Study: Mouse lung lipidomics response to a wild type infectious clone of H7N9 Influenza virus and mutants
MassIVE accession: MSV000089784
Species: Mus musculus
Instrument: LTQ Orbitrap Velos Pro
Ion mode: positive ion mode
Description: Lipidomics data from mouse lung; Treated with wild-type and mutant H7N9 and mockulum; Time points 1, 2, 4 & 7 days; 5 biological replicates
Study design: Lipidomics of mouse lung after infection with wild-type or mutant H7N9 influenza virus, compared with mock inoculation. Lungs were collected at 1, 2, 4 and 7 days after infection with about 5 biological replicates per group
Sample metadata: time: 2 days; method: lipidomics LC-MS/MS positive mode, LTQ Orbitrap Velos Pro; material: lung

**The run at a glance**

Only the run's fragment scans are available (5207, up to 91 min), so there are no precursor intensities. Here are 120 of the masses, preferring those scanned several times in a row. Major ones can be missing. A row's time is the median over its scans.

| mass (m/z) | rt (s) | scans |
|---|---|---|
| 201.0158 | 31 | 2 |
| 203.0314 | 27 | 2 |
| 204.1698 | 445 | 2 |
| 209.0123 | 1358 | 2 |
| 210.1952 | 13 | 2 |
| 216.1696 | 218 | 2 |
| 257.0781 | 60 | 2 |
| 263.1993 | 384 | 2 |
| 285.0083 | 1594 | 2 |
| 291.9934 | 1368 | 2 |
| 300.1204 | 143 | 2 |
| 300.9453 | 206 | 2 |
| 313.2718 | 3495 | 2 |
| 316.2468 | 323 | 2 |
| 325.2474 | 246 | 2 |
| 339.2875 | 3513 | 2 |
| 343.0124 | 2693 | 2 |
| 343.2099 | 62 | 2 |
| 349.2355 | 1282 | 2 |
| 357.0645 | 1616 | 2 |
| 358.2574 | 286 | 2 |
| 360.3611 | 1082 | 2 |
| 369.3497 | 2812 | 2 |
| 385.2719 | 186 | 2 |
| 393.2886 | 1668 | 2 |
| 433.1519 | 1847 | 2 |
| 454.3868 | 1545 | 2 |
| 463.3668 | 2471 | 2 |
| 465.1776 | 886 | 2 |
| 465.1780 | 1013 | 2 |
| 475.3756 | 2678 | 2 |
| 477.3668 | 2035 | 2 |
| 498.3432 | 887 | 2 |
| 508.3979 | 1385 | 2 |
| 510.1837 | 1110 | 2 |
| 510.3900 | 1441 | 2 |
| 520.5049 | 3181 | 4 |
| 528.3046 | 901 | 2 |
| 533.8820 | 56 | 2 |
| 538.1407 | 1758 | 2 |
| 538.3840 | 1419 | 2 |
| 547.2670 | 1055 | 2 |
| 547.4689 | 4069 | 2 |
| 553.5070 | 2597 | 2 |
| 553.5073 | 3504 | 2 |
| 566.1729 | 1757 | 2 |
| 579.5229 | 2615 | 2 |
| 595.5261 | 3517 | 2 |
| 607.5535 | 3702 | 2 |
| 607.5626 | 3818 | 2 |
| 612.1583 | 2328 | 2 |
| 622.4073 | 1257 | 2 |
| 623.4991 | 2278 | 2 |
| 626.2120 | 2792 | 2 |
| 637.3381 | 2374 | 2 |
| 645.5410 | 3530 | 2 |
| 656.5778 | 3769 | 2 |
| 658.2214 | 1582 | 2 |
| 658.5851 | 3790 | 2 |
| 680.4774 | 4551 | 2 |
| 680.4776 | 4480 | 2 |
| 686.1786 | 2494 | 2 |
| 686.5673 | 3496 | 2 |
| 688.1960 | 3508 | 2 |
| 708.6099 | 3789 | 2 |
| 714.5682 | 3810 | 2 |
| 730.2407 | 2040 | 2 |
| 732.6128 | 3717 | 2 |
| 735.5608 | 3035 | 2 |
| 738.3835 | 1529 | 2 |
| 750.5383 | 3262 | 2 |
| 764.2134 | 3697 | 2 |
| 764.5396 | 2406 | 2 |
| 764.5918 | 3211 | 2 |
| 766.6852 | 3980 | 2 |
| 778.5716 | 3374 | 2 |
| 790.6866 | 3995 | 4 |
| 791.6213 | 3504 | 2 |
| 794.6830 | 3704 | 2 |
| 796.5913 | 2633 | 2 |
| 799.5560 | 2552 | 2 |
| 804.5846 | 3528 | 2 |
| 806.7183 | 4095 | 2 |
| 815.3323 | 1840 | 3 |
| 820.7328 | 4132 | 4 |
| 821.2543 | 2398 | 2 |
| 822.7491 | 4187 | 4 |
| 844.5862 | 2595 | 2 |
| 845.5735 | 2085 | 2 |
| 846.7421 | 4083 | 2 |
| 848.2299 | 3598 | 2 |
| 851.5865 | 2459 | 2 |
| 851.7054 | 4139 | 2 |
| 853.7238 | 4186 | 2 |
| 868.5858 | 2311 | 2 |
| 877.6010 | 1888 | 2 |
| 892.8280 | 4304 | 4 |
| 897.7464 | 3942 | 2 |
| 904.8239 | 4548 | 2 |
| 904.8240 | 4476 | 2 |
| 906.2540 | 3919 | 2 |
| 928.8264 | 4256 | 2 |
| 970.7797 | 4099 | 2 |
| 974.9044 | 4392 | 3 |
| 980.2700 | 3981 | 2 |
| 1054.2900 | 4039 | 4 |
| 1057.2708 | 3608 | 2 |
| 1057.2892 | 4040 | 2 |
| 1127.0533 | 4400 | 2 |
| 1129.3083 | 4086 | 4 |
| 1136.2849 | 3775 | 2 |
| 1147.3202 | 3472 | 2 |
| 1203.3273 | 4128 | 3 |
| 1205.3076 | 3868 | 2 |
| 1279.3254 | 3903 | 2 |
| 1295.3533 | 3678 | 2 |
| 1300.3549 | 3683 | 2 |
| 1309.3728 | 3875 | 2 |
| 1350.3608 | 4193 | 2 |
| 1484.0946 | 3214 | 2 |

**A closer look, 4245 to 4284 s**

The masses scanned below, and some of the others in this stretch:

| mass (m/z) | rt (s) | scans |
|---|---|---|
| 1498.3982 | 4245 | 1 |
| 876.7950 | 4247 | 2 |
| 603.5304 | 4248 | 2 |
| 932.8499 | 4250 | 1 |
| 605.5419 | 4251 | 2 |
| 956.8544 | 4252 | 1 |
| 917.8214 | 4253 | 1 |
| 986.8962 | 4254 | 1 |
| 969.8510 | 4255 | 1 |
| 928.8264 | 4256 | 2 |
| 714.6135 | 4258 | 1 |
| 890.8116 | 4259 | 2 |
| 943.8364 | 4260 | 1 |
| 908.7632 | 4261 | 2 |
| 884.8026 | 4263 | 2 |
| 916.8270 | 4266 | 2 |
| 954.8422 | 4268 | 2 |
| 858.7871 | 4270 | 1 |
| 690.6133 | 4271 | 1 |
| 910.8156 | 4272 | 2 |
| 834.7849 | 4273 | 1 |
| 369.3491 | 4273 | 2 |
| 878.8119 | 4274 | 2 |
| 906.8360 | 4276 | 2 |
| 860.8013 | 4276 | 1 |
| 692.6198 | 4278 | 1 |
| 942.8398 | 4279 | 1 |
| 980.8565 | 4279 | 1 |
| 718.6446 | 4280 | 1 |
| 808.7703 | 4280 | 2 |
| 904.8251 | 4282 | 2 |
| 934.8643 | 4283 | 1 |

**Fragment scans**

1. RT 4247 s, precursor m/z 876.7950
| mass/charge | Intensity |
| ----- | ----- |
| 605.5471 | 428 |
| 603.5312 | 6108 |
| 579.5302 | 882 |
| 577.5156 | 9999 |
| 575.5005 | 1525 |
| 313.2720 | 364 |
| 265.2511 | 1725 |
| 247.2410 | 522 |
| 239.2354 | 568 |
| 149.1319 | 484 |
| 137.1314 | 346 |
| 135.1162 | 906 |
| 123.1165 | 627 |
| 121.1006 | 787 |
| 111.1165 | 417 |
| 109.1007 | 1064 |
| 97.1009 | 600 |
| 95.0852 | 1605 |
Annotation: [M+NH4]+ of TG 52:2, C55H102O6 (rule-based lipid annotation).
Peak assignments:
- 605.5471 C39H73O4+
- 603.5312 C39H71O4+
- 579.5302 C37H71O4+
- 577.5156 C37H69O4+
- 575.5005 C37H67O4+
- 265.2511 C18H33O+
- 247.2410 C18H31+
- 239.2354 C16H31O+
- 149.1319 C11H17+
- 135.1162 C10H15+
- 123.1165 C9H15+
- 121.1006 C9H13+
- 111.1165 C8H15+
- 109.1007 C8H13+
- 97.1009 C7H13+
- 95.0852 C7H11+

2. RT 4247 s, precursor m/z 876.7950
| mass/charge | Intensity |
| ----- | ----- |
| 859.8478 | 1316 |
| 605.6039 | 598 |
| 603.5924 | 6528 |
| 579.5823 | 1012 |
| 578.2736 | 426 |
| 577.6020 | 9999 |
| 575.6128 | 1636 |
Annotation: Ion formula C55H106NO6+; adduct and structure open. A better scan would help confirm this.

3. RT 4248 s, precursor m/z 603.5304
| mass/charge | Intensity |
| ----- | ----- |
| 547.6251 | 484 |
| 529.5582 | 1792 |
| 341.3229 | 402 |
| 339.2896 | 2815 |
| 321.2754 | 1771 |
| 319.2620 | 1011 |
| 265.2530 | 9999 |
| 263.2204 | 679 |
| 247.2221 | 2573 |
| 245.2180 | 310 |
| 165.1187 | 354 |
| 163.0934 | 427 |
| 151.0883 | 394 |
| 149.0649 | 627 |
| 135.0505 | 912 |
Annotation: Ion formula C39H71O4+; adduct and structure open.
Peak assignments:
- 339.2896 C21H39O3+
- 319.2620 C21H35O2+
- 265.2530 C18H33O+
- 263.2204 C14H31O4+

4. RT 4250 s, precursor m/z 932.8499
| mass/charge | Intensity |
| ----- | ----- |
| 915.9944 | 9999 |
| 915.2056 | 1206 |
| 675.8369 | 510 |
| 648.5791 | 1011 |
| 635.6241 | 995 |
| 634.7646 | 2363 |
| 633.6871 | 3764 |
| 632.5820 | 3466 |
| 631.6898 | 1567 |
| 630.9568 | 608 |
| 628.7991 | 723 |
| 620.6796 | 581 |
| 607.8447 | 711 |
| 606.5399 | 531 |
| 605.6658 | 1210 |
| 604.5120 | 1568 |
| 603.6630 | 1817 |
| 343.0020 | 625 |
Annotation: Tentative composition C59H112NO6+. The selected precursor is its M+2 isotope peak.

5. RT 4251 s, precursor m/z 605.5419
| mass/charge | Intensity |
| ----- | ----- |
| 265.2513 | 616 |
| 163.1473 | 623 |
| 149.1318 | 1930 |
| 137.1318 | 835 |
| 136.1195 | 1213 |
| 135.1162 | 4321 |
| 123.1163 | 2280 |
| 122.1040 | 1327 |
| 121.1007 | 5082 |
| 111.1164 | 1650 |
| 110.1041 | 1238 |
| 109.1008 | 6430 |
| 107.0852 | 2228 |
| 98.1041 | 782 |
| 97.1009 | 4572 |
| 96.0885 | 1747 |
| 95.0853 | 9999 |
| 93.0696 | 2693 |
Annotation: Likely formula C39H74O5 ([M+H-H2O]+, ion C39H73O4+). Class: Glycerolipids.
Peak assignments:
- 265.2513 C18H33O+
- 163.1473 C12H19+
- 149.1318 C11H17+
- 137.1318 C10H17+
- 135.1162 C10H15+
- 123.1163 C9H15+
- 121.1007 C9H13+
- 111.1164 C8H15+
- 109.1008 C8H13+
- 107.0852 C8H11+
- 97.1009 C7H13+
- 95.0853 C7H11+
- 93.0696 C7H9+

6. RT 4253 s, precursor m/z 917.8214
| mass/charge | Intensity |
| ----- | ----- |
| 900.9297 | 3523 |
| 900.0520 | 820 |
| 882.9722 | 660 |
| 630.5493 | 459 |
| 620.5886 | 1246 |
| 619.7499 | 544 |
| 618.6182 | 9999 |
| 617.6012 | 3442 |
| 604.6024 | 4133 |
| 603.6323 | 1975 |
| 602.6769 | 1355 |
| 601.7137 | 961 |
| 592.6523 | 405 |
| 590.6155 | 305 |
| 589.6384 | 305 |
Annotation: Tentative composition C57H109N2O6+. Another ion of the same compound would help confirm this.
Peak assignments:
- 618.6182 C41H80NO2+
- 604.6024 C40H78NO2+

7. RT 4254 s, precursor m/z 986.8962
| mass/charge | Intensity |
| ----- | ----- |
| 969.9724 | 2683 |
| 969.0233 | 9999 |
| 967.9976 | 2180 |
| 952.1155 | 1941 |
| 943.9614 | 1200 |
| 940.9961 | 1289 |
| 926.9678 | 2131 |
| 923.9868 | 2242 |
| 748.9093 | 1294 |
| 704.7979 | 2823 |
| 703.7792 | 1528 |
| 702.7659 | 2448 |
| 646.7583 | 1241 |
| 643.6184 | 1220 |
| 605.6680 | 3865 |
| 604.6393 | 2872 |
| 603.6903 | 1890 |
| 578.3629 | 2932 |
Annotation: Tentative composition C63H118NO6+. The selected precursor is its M+2 isotope peak.

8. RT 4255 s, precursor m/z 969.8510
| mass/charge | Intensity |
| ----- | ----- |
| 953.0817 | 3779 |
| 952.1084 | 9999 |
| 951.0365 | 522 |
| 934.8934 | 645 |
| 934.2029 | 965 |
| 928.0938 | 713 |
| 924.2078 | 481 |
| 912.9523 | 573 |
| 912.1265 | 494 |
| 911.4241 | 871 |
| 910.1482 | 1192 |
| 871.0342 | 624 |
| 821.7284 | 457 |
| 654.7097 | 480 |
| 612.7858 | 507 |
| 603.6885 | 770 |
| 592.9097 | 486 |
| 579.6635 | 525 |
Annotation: Tentative composition C61H113N2O6+. Another ion of the same compound would help confirm this. Much of the strong signal is not assigned to this ion.

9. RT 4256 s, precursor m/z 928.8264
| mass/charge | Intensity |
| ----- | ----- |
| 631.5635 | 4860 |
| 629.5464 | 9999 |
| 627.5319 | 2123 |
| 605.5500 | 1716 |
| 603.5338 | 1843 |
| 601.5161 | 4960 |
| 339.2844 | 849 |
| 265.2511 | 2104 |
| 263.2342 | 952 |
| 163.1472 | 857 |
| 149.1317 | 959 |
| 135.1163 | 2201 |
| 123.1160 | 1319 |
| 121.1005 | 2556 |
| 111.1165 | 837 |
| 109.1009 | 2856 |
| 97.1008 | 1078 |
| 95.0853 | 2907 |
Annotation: triacylglycerol; TG 56:4; C59H106O6; [M+NH4]+.
Peak assignments:
- 631.5635 C41H75O4+
- 629.5464 C41H73O4+
- 627.5319 C41H71O4+
- 605.5500 C39H73O4+
- 603.5338 C39H71O4+
- 601.5161 C39H69O4+
- 265.2511 C18H33O+
- 163.1472 C12H19+
- 149.1317 C11H17+
- 135.1163 C10H15+
- 123.1160 C9H15+
- 121.1005 C9H13+
- 111.1165 C8H15+
- 109.1009 C8H13+
- 97.1008 C7H13+
- 95.0853 C7H11+

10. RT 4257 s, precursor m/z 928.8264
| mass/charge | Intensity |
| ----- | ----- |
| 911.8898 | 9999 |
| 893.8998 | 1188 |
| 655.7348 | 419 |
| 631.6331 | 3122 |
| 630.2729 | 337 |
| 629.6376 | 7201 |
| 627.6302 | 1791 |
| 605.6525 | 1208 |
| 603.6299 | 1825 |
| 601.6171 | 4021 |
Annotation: Tentative composition C59H110NO6+. A better scan would help confirm this.

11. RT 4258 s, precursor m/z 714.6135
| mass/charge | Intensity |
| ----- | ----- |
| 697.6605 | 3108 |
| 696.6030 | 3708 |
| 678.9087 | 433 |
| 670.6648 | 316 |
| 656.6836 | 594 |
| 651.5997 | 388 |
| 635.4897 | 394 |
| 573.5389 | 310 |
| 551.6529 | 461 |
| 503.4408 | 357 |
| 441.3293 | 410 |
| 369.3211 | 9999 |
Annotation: Tentative composition C49H80NO2+. A better scan would help confirm this. Much of the strong signal is not assigned to this ion.

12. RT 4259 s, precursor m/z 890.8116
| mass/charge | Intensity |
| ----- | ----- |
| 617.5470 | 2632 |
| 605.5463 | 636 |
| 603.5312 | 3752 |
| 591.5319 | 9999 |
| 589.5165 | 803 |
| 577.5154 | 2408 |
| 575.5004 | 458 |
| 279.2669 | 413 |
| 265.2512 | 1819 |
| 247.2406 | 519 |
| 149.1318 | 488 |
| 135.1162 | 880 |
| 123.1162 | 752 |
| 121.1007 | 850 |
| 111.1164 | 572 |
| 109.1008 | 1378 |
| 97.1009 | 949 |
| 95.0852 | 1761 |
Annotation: Level 3: TG 53:2 | C56H104O6 | [M+NH4]+.
Peak assignments:
- 617.5470 C40H73O4+
- 605.5463 C39H73O4+
- 603.5312 C39H71O4+
- 591.5319 C38H71O4+
- 589.5165 C38H69O4+
- 577.5154 C37H69O4+
- 575.5004 C37H67O4+
- 279.2669 C19H35O+
- 265.2512 C18H33O+
- 247.2406 C18H31+
- 149.1318 C11H17+
- 135.1162 C10H15+
- 123.1162 C9H15+
- 121.1007 C9H13+
- 111.1164 C8H15+
- 109.1008 C8H13+
- 97.1009 C7H13+
- 95.0852 C7H11+

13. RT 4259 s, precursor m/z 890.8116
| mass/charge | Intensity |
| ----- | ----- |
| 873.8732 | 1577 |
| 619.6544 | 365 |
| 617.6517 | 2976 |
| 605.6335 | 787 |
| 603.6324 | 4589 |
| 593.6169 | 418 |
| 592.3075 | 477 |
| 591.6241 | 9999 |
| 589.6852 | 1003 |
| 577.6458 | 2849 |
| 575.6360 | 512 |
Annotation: Ion formula C56H108NO6+; adduct and structure open. A better scan would help confirm this.

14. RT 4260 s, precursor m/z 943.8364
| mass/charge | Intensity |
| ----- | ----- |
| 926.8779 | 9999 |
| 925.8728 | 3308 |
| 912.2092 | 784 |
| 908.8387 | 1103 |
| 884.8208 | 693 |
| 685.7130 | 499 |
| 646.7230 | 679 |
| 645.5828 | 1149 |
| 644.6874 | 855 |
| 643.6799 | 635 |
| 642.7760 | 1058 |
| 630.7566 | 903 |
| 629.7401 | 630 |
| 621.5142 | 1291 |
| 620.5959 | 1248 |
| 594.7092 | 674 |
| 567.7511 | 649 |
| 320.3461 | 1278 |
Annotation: Tentative composition C59H111N2O6+. Another ion of the same compound would help confirm this.

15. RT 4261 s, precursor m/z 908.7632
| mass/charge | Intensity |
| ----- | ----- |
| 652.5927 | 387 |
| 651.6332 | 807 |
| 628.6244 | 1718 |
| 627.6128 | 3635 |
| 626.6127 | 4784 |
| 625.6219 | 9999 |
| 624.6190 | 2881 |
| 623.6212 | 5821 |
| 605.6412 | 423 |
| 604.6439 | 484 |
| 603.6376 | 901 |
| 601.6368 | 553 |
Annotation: Tentative composition C58H102NO6+.

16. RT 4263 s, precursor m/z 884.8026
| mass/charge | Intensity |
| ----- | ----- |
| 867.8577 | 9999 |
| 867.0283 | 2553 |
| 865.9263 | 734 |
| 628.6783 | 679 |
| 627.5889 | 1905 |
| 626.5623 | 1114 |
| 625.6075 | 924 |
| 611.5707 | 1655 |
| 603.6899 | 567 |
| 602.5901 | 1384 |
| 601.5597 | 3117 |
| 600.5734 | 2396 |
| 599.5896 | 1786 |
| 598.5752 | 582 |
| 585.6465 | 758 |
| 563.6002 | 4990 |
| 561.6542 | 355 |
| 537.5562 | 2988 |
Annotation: Tentative composition C57H106NO5+.

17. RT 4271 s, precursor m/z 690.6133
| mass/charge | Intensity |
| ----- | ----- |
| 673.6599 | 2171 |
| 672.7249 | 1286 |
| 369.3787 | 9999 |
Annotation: Ion formula C47H80NO2+; adduct and structure open. A better scan would help confirm this. Much of the strong signal is not assigned to this ion.

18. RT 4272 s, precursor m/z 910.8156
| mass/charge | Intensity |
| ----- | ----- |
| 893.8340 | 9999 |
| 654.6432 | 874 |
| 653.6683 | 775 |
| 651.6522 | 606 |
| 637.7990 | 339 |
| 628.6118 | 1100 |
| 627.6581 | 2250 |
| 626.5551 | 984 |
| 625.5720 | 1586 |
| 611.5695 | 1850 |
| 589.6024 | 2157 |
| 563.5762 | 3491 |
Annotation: Ion formula C59H108NO5+; adduct and structure open. A better scan would help confirm this.

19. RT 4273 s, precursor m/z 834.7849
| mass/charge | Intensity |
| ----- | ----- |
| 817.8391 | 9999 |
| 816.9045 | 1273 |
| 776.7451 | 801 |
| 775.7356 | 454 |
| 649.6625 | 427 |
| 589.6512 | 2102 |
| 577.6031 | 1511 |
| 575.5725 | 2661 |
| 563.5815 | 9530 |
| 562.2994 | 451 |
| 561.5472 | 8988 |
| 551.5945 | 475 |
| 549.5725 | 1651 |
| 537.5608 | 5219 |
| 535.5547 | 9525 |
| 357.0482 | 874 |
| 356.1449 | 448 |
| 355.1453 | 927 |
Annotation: Tentative composition C53H104NO5+.

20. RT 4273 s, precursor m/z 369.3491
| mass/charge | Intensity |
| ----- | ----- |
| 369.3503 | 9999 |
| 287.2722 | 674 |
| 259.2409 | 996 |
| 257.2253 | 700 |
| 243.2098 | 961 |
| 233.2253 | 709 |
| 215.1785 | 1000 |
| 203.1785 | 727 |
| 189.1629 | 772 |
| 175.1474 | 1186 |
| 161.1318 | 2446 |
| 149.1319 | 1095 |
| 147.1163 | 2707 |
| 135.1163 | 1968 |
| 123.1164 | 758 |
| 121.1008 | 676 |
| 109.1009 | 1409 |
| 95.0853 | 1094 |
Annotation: Ion formula C27H45+; adduct and structure open. Class: Steroids and steroid derivatives.
Peak assignments:
- 369.3503 C27H45+ precursor
- 287.2722 C21H35+ loss of C6H10
- 259.2409 C19H31+ loss of C8H14
- 257.2253 C19H29+ loss of C8H16
- 243.2098 C18H27+ loss of C9H18
- 233.2253 C17H29+ loss of C10H16
- 215.1785 C16H23+ loss of C11H22
- 203.1785 C15H23+ loss of C12H22
- 189.1629 C14H21+ loss of C13H24
- 175.1474 C13H19+ loss of C14H26
- 161.1318 C12H17+
- 149.1319 C11H17+
- 147.1163 C11H15+
- 135.1163 C10H15+
- 123.1164 C9H15+
- 121.1008 C9H13+
- 109.1009 C8H13+
- 95.0853 C7H11+

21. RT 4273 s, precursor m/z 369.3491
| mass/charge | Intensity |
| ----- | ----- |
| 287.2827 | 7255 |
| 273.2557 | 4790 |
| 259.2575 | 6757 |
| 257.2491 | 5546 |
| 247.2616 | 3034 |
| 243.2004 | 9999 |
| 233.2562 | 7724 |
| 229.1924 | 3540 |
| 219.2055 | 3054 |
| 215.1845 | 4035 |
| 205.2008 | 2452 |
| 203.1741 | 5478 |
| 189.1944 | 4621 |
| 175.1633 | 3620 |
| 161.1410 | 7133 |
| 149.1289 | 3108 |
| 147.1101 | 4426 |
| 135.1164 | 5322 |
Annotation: Ion formula C27H45+; adduct and structure open. A better scan would help confirm this. Much of the strong signal is not assigned to this ion.

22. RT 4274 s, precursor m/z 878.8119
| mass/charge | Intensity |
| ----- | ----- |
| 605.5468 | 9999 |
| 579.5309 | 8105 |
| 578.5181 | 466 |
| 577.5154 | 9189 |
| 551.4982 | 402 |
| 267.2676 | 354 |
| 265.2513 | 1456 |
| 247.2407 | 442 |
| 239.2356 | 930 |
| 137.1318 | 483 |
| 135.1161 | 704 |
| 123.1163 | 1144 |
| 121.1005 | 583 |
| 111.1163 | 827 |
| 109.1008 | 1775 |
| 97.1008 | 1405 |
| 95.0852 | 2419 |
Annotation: Level 3: TG 52:1 | C55H104O6 | [M+NH4]+.
Peak assignments:
- 605.5468 C39H73O4+
- 579.5309 C37H71O4+
- 577.5154 C37H69O4+
- 551.4982 C35H67O4+
- 265.2513 C18H33O+
- 247.2407 C18H31+
- 239.2356 C16H31O+
- 137.1318 C10H17+
- 135.1161 C10H15+
- 123.1163 C9H15+
- 121.1005 C9H13+
- 111.1163 C8H15+
- 109.1008 C8H13+
- 97.1008 C7H13+
- 95.0852 C7H11+

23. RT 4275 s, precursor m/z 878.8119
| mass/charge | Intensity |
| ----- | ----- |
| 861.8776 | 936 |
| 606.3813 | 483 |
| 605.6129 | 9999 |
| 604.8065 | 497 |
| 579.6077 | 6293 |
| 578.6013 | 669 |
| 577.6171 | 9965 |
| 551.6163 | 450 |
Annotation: Ion formula C55H108NO6+; adduct and structure open. A better scan would help confirm this.

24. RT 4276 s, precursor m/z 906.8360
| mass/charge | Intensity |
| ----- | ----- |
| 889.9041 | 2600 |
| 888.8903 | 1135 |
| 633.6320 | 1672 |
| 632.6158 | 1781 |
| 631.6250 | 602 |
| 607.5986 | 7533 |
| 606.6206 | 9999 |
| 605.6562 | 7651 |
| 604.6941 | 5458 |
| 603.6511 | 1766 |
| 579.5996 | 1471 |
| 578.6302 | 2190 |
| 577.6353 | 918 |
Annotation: Ion formula C57H110NO6+; adduct and structure open. The selected precursor is its M+2 isotope peak.

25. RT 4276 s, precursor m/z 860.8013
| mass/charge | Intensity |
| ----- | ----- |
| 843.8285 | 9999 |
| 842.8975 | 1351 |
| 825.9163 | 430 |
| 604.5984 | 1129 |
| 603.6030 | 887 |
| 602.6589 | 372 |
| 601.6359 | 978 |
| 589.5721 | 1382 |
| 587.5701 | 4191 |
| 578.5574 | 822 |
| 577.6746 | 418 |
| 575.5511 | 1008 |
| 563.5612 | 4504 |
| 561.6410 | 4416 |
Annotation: Tentative composition C55H106NO5+. Much of the strong signal is not assigned to this ion.

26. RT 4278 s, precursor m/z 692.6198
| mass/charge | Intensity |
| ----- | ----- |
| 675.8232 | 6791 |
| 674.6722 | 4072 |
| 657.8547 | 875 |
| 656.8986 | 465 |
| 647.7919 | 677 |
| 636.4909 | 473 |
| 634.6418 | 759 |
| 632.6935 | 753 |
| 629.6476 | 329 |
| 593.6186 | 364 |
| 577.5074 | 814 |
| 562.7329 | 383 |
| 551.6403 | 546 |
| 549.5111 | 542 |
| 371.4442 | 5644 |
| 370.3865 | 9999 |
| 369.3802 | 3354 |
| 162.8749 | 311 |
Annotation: Reads as inorganic or metal-containing ion.

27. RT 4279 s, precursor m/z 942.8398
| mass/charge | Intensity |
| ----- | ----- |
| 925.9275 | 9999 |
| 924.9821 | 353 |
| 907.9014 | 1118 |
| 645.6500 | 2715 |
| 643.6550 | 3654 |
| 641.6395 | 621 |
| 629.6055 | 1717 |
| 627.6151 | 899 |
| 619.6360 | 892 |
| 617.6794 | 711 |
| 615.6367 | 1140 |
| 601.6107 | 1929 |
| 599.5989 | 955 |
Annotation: Tentative composition C60H112NO6+.

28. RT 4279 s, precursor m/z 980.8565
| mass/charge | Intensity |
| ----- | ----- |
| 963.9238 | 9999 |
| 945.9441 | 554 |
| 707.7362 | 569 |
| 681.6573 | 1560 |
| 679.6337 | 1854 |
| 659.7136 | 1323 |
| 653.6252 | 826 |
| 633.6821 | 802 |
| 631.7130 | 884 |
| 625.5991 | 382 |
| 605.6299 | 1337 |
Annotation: Tentative composition C63H114NO6+. Much of the strong signal is not assigned to this ion.

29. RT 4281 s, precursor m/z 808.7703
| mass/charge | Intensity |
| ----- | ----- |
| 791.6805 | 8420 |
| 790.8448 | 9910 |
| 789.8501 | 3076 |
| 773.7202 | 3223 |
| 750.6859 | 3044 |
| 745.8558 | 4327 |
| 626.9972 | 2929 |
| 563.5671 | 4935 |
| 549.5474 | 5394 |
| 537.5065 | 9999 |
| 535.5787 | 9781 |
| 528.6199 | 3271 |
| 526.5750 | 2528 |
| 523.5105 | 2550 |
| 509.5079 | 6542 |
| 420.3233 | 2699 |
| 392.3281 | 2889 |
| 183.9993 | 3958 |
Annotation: Tentative composition C51H102NO5+.

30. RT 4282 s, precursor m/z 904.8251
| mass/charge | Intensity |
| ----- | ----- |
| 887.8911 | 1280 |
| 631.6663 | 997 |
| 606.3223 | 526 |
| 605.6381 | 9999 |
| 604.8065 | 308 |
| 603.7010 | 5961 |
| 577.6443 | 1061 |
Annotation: Ion formula C57H110NO6+; adduct and structure open. A better scan would help confirm this. Much of the strong signal is not assigned to this ion.

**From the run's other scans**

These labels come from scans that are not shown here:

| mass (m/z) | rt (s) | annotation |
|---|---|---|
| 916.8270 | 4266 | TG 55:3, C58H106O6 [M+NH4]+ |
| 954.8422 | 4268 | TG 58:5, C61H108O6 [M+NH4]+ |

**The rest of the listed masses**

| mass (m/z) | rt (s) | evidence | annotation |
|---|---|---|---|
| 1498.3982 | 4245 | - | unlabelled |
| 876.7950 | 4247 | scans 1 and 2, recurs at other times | TG 52:2, C55H102O6 [M+NH4]+ (perhaps background, or a peak's tail) |
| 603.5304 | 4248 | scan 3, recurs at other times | C39H71O4+ (perhaps background, or a peak's tail) |
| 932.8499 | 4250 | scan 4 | perhaps an isotope peak of C59H112NO6+ |
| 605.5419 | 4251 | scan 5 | probably C39H74O5 [M+H-H2O]+ |
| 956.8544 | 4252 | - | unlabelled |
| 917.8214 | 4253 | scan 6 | tentatively C57H109N2O6+ |
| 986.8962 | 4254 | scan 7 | perhaps an isotope peak of C63H118NO6+ |
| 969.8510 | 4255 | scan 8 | tentatively C61H113N2O6+ (the spectrum may be mixed) |
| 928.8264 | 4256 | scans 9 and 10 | TG 56:4, C59H106O6 [M+NH4]+ |
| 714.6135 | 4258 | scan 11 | tentatively C49H80NO2+ (the spectrum may be mixed) |
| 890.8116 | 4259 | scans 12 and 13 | TG 53:2, C56H104O6 [M+NH4]+ |
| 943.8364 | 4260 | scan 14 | tentatively C59H111N2O6+ |
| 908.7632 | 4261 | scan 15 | tentatively C58H102NO6+ |
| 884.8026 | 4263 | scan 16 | tentatively C57H106NO5+ |
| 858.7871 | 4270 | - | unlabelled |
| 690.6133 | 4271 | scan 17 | probably C47H80NO2+ (the spectrum may be mixed) |
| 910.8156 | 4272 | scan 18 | probably C59H108NO5+ |
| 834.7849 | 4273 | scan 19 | tentatively C53H104NO5+ |
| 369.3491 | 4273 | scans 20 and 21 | C27H45+ |
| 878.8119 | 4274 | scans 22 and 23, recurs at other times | TG 52:1, C55H104O6 [M+NH4]+ (perhaps background, or a peak's tail) |
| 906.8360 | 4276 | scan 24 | perhaps an isotope peak of C57H110NO6+ |
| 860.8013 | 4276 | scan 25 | tentatively C55H106NO5+ (the spectrum may be mixed) |
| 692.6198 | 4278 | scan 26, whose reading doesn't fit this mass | unlabelled |
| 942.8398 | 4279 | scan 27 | tentatively C60H112NO6+ |
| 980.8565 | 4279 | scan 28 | tentatively C63H114NO6+ (the spectrum may be mixed) |
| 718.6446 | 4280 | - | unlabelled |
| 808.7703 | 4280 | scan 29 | tentatively C51H102NO5+ |
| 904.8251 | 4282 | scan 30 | probably C57H110NO6+ (the spectrum may be mixed) |
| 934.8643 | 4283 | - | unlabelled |